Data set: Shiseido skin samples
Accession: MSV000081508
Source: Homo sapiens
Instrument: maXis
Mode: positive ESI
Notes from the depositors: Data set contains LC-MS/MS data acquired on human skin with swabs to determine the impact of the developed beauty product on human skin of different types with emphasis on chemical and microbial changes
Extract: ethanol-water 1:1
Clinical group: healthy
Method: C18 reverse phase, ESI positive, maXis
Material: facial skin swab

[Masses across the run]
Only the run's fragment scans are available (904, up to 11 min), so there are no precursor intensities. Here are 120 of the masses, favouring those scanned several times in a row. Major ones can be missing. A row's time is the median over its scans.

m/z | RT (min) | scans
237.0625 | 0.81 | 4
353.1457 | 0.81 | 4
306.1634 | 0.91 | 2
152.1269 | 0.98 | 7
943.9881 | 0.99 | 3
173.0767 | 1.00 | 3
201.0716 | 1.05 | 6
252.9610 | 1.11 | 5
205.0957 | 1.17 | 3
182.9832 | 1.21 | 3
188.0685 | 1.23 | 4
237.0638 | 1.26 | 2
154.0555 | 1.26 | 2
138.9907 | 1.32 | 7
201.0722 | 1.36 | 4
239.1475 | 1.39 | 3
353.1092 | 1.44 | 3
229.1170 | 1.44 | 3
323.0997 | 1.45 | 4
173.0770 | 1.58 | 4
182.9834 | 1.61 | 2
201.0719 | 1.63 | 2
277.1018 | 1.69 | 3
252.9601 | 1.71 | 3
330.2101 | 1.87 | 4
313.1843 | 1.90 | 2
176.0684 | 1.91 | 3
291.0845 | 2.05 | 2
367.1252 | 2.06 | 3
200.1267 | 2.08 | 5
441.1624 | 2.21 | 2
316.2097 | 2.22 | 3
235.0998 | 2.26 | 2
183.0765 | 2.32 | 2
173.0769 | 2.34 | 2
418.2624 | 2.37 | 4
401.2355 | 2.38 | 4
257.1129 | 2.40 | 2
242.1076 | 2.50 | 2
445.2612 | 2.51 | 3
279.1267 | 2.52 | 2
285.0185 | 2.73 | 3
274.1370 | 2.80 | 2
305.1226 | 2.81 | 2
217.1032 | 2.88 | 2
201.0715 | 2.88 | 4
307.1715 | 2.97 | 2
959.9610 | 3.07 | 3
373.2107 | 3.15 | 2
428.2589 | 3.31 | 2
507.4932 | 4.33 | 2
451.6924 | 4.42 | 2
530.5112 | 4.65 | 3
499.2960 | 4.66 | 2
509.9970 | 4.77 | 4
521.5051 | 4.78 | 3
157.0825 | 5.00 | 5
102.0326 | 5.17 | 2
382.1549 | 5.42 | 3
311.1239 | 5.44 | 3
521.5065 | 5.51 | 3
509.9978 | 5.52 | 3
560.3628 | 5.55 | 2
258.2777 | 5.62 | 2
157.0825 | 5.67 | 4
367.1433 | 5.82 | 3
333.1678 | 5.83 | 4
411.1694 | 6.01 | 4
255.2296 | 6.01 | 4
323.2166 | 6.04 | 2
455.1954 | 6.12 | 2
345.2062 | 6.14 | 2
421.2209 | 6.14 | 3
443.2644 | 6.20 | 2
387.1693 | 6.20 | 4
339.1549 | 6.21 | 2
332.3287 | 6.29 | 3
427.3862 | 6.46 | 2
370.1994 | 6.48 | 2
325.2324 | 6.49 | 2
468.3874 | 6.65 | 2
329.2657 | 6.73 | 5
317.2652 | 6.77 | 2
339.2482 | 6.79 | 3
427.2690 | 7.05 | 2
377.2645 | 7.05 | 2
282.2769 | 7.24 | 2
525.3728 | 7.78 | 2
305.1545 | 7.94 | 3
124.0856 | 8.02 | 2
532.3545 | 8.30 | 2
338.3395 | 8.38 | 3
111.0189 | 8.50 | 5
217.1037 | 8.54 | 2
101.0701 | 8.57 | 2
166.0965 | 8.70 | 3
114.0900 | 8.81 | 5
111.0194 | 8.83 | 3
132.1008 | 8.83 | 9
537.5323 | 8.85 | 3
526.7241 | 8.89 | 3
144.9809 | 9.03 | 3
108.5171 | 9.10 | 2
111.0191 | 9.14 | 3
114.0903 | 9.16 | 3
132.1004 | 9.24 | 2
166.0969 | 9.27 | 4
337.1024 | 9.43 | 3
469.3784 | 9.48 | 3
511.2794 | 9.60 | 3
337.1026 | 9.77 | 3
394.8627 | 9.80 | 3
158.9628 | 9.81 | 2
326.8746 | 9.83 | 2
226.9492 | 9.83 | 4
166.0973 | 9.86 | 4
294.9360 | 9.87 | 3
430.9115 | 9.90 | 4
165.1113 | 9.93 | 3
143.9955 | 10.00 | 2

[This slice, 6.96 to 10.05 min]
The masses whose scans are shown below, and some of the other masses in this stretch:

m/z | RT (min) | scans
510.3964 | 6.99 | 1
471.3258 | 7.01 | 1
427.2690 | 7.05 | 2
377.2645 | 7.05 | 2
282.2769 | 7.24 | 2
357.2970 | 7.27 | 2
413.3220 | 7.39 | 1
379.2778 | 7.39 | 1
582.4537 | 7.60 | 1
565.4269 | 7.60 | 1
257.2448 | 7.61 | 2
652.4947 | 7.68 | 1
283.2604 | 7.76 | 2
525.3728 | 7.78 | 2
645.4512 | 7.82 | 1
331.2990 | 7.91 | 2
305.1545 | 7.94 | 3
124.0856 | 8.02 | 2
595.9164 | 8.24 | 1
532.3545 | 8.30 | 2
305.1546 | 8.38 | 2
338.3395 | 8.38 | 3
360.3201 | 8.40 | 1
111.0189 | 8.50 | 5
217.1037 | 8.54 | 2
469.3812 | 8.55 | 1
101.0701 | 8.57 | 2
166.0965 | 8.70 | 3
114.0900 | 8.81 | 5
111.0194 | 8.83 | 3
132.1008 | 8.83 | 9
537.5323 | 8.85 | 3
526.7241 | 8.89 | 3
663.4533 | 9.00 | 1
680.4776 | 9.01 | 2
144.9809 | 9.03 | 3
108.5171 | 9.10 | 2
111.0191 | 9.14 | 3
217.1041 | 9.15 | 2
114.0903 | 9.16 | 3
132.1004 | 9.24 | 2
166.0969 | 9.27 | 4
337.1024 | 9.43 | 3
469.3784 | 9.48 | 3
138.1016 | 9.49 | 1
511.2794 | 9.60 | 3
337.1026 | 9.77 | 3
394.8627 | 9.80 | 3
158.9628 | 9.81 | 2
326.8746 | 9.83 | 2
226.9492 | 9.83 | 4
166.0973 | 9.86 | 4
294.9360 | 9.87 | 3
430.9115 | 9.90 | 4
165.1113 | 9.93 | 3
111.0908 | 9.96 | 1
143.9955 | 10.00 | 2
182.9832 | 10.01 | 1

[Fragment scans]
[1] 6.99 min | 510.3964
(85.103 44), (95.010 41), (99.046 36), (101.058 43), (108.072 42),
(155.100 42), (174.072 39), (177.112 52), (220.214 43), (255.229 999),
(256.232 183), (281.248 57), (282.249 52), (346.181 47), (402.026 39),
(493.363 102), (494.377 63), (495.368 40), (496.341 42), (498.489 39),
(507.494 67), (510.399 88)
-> Tentatively CCCCCCCCCCCCCC(=O)OCCOCCOCCOCCOCCOCCO or a related isomer (C26H52O8, [M+NH4]+). Likely class: Fatty Acyls. A better scan would help confirm this.
Peak assignments: m/z 85.103 C6H13+; m/z 101.058 C5H9O2+; m/z 177.112 C8H17O4+; m/z 255.229 C16H31O2+; m/z 510.399 precursor

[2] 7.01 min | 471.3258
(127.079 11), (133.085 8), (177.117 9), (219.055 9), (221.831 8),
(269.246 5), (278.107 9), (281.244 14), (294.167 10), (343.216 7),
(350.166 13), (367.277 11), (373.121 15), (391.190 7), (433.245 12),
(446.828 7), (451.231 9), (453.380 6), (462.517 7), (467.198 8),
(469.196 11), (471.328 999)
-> The ion is C24H48NaO7+. This ion alone may not settle the call.

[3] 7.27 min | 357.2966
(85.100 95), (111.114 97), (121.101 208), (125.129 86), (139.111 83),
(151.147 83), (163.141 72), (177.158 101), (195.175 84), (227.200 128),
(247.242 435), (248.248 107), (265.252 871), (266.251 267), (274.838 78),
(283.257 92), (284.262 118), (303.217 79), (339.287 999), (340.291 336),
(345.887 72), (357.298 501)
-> Ion C21H41O4+, likely [M+H]+ of C21H40O4; structure open. A better scan would help confirm this.
Peak assignments: m/z 85.100 C6H13+; m/z 121.101 C9H13+; m/z 139.111 C9H15O+; m/z 151.147 C11H19+; m/z 195.175 C13H23O+; m/z 227.200 C14H27O2+; m/z 247.242 C18H31+; m/z 265.252 C18H33O+; m/z 339.287 C21H39O3+; m/z 357.298 precursor

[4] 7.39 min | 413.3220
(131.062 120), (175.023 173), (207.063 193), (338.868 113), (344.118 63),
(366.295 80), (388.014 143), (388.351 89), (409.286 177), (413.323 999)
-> The ion is C22H46NaO5+. This ion alone may not settle the call.

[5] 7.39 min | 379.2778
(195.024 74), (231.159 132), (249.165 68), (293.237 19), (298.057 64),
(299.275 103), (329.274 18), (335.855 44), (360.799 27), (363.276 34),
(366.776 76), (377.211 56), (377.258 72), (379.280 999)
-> Tentative composition C21H40NaO4+. This ion alone may not settle the call.

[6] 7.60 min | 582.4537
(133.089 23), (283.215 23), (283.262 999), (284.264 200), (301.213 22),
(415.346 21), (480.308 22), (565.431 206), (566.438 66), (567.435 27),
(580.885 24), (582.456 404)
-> Likely CCCCCCCCCCCCCCCC(=O)OCCOCCOCCOCCOCCOCCOCCO or a close isomer (C30H60O9, [M+NH4]+). Likely class: Fatty Acyls.
Peak assignments: m/z 283.262 C18H35O2+; m/z 565.431 C30H61O9+; m/z 582.456 precursor

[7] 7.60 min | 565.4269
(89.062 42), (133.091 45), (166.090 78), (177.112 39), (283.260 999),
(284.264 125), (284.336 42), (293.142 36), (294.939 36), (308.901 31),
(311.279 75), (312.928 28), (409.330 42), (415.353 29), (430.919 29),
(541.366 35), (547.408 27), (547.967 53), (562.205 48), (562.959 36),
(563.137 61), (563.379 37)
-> Appears at about the same time as scan 6, and the two masses fit one molecule, C30H60O9, as [M+NH4]+ there and [M+H]+ here. So this ion is probably C30H61O9+.

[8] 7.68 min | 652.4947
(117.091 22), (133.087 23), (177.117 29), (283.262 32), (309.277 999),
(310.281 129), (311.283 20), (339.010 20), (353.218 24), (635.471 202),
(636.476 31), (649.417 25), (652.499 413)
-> Tentatively CCCCCCCCC=CCCCCCCCC(=O)OCCOCCOCCOCCOCCOCCOCCOCCO or a related isomer (C34H66O10, [M+NH4]+).
Peak assignments: m/z 309.277 C20H37O2+; m/z 635.471 C34H67O10+; m/z 652.499 precursor

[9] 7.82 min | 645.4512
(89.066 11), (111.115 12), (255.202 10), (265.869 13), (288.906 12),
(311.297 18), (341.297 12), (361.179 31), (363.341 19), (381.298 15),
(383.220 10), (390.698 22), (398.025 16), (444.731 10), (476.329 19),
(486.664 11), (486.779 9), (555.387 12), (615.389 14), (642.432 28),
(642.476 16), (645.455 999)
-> Tentative composition C33H66NaO10+. This ion alone may not settle the call.

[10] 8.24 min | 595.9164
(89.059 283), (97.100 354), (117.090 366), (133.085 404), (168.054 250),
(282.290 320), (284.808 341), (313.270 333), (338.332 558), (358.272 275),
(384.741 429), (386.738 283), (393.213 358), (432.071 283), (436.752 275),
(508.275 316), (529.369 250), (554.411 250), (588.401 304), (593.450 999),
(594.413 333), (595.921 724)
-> Fragments with one fitting formula: 97.100 C7H13+, 89.059 C4H9O2+. Possible markers: 89.059 (polyethylene glycol unit).

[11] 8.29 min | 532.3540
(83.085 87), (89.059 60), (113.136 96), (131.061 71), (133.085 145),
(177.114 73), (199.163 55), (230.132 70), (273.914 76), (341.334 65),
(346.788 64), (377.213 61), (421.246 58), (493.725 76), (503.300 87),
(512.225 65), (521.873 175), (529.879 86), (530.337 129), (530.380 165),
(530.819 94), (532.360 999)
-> Fragments with one fitting formula: 89.059 C4H9O2+, 83.085 C6H11+. Possible markers: 89.059 (polyethylene glycol unit).

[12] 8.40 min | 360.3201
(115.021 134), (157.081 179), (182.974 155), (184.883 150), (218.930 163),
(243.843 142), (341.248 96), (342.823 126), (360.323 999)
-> Tentative composition C22H43NNaO+. This ion alone may not settle the call.

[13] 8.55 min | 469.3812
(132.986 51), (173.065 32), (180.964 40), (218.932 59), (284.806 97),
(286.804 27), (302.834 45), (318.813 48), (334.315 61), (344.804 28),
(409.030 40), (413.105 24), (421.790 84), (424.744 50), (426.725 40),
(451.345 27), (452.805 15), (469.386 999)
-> Tentative composition C26H54NaO5+. This ion alone may not settle the call.

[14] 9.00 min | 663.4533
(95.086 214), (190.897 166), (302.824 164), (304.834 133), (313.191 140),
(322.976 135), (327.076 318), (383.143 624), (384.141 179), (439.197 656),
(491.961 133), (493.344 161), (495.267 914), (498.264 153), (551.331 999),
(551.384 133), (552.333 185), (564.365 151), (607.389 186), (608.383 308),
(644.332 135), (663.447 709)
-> Tentatively Tris(2,4-di-tert-butylphenyl)phosphate, CC(C)(C)c1ccc(OP(=O)(Oc2ccc(C(C)(C)C)cc2C(C)(C)C)Oc2ccc(C(C)(C)C)cc2C(C)(C)C)c(C(C)(C)C)c1 or a related isomer (C42H63O4P, [M+H]+).
Possible structures for C42H63O4P [M+H]+ (probability): Tris(2,4-di-tert-butylphenyl)phosphate, CC(C)(C)c1ccc(OP(=O)(Oc2ccc(C(C)(C)C)cc2C(C)(C)C)Oc2ccc(C(C)(C)C)cc2C(C)(C)C)c(C(C)(C)C)c1 0.45; none of these 0.55
Peak assignments: m/z 95.086 C7H11+; m/z 313.191 C17H30O3P+; m/z 327.076 C18H16O4P+; m/z 383.143 C22H24O4P+; m/z 493.344 C29H50O4P+; m/z 495.267 C30H40O4P+; m/z 551.331 C34H48O4P+; m/z 607.389 C38H56O4P+; m/z 663.447 precursor

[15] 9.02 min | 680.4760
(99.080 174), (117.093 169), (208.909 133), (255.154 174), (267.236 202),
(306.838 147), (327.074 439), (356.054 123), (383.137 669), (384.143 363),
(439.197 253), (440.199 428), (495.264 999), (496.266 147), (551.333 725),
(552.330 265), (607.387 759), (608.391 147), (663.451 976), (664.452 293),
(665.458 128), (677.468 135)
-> Elutes with scan 14, and the two masses fit one molecule, C42H63O4P, as [M+H]+ there and [M+NH4]+ here. So this ion is probably C42H67NO4P+.
Peak assignments: m/z 99.080 C6H11O+; m/z 383.137 C22H24O4P+; m/z 440.199 C25H31NO4P+; m/z 495.264 C30H40O4P+; m/z 551.333 C34H48O4P+; m/z 552.330 C33H47NO4P+; m/z 607.387 C38H56O4P+; m/z 663.451 C42H64O4P+

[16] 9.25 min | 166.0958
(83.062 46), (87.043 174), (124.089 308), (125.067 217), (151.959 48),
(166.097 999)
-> Tentative composition C8H12N3O+. A better scan would help confirm this.

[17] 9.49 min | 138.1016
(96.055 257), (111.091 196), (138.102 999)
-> Ion C7H12N3+, likely [M+H]+ of C7H11N3; structure open. A better scan would help confirm this.
Peak assignments: m/z 96.055 C4H6N3+; m/z 111.091 C6H11N2+; m/z 138.102 precursor

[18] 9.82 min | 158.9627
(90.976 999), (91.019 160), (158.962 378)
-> Reads as salt cluster ion. A better scan would help confirm this.

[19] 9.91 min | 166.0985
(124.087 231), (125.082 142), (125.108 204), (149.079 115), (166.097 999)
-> The ion is C8H12N3O+. A better scan would help confirm this.
Peak assignments: m/z 124.087 C6H10N3+; m/z 166.097 precursor

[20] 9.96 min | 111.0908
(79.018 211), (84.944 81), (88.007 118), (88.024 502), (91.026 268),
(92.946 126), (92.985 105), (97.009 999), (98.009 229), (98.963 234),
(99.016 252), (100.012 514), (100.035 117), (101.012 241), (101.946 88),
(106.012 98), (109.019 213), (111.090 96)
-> Tentative composition C6H11N2+. Much of the strong signal is not assigned to this ion.

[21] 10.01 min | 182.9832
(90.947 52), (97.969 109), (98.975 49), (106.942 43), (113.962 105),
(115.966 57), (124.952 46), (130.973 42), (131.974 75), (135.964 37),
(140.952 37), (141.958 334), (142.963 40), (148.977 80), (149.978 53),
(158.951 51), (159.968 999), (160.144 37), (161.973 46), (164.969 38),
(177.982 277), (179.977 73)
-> Reads as inorganic or metal-containing ion.

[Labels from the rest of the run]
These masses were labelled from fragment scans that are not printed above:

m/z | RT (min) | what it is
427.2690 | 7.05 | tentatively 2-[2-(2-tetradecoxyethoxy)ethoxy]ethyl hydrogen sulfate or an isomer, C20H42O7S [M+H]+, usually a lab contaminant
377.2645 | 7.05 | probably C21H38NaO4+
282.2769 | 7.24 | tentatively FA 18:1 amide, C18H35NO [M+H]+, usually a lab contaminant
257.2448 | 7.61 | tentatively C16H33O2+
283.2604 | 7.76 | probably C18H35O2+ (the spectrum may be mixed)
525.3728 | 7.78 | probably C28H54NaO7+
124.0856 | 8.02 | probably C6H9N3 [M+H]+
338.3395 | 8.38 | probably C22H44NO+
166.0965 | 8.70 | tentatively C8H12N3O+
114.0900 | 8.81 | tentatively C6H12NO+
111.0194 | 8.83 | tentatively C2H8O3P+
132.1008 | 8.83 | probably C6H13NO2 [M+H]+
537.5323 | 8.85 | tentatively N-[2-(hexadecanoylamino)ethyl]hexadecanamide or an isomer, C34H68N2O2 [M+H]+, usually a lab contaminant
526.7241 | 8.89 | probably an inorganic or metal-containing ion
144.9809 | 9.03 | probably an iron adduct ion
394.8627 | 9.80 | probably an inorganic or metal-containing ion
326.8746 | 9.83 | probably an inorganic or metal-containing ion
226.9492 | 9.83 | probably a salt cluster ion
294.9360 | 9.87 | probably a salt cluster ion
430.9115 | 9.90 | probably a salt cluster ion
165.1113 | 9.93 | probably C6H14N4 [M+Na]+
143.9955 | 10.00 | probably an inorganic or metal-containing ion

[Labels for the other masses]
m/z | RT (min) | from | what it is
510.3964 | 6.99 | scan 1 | tentatively CCCCCCCCCCCCCC(=O)OCCOCCOCCOCCOCCOCCO or an isomer, C26H52O8 [M+NH4]+, usually a lab contaminant
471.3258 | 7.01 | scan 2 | probably C24H48NaO7+
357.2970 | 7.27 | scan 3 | probably C21H40O4 [M+H]+
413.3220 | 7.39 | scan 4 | probably C22H46NaO5+
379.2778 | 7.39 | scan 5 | tentatively C21H40NaO4+
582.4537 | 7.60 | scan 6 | likely CCCCCCCCCCCCCCCC(=O)OCCOCCOCCOCCOCCOCCOCCO or an isomer, C30H60O9 [M+NH4]+, usually a lab contaminant
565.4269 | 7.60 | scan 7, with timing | probably [M+H]+ of the molecule that gives 582.4537 (likely CCCCCCCCCCCCCCCC(=O)OCCOCCOCCOCCOCCOCCOCCO or an isomer), usually a lab contaminant
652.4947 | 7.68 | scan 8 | tentatively CCCCCCCCC=CCCCCCCCC(=O)OCCOCCOCCOCCOCCOCCOCCOCCO or an isomer, C34H66O10 [M+NH4]+, usually a lab contaminant
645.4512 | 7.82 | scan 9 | tentatively C33H66NaO10+
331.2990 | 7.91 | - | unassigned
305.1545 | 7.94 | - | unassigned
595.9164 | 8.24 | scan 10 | unassigned
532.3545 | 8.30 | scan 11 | unassigned
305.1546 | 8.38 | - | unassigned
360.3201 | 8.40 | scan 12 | tentatively C22H43NNaO+
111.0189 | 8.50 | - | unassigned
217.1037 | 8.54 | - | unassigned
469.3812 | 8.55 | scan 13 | tentatively C26H54NaO5+
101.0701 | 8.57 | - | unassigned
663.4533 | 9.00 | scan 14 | tentatively Tris(2,4-di-tert-butylphenyl)phosphate or an isomer, C42H63O4P [M+H]+, usually a lab contaminant
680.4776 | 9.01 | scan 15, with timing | probably [M+NH4]+ of the molecule that gives 663.4533 (tentatively Tris(2,4-di-tert-butylphenyl)phosphate or an isomer), usually a lab contaminant
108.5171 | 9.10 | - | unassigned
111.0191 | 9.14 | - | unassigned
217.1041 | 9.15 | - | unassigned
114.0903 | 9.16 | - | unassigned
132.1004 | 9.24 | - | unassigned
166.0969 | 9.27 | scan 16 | tentatively C8H12N3O+
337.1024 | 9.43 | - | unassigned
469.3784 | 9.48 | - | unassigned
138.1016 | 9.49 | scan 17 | probably C7H11N3 [M+H]+
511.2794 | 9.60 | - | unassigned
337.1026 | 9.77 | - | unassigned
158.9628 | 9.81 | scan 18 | probably a salt cluster ion
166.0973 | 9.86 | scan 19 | probably C8H12N3O+
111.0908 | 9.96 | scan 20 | tentatively C6H11N2+ (the spectrum may be mixed)
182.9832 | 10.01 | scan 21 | probably an inorganic or metal-containing ion

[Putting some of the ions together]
- At 7.60 min, 2 masses probably come from one molecule, likely CCCCCCCCCCCCCCCC(=O)OCCOCCOCCOCCOCCOCCOCCO or an isomer (C30H60O9), usually a lab contaminant: 582.4537 [M+NH4]+ and 565.4269 [M+H]+.
- At 9.00 min, 2 masses probably come from one molecule, tentatively Tris(2,4-di-tert-butylphenyl)phosphate or an isomer (C42H63O4P), usually a lab contaminant: 663.4533 [M+H]+ and 680.4776 [M+NH4]+.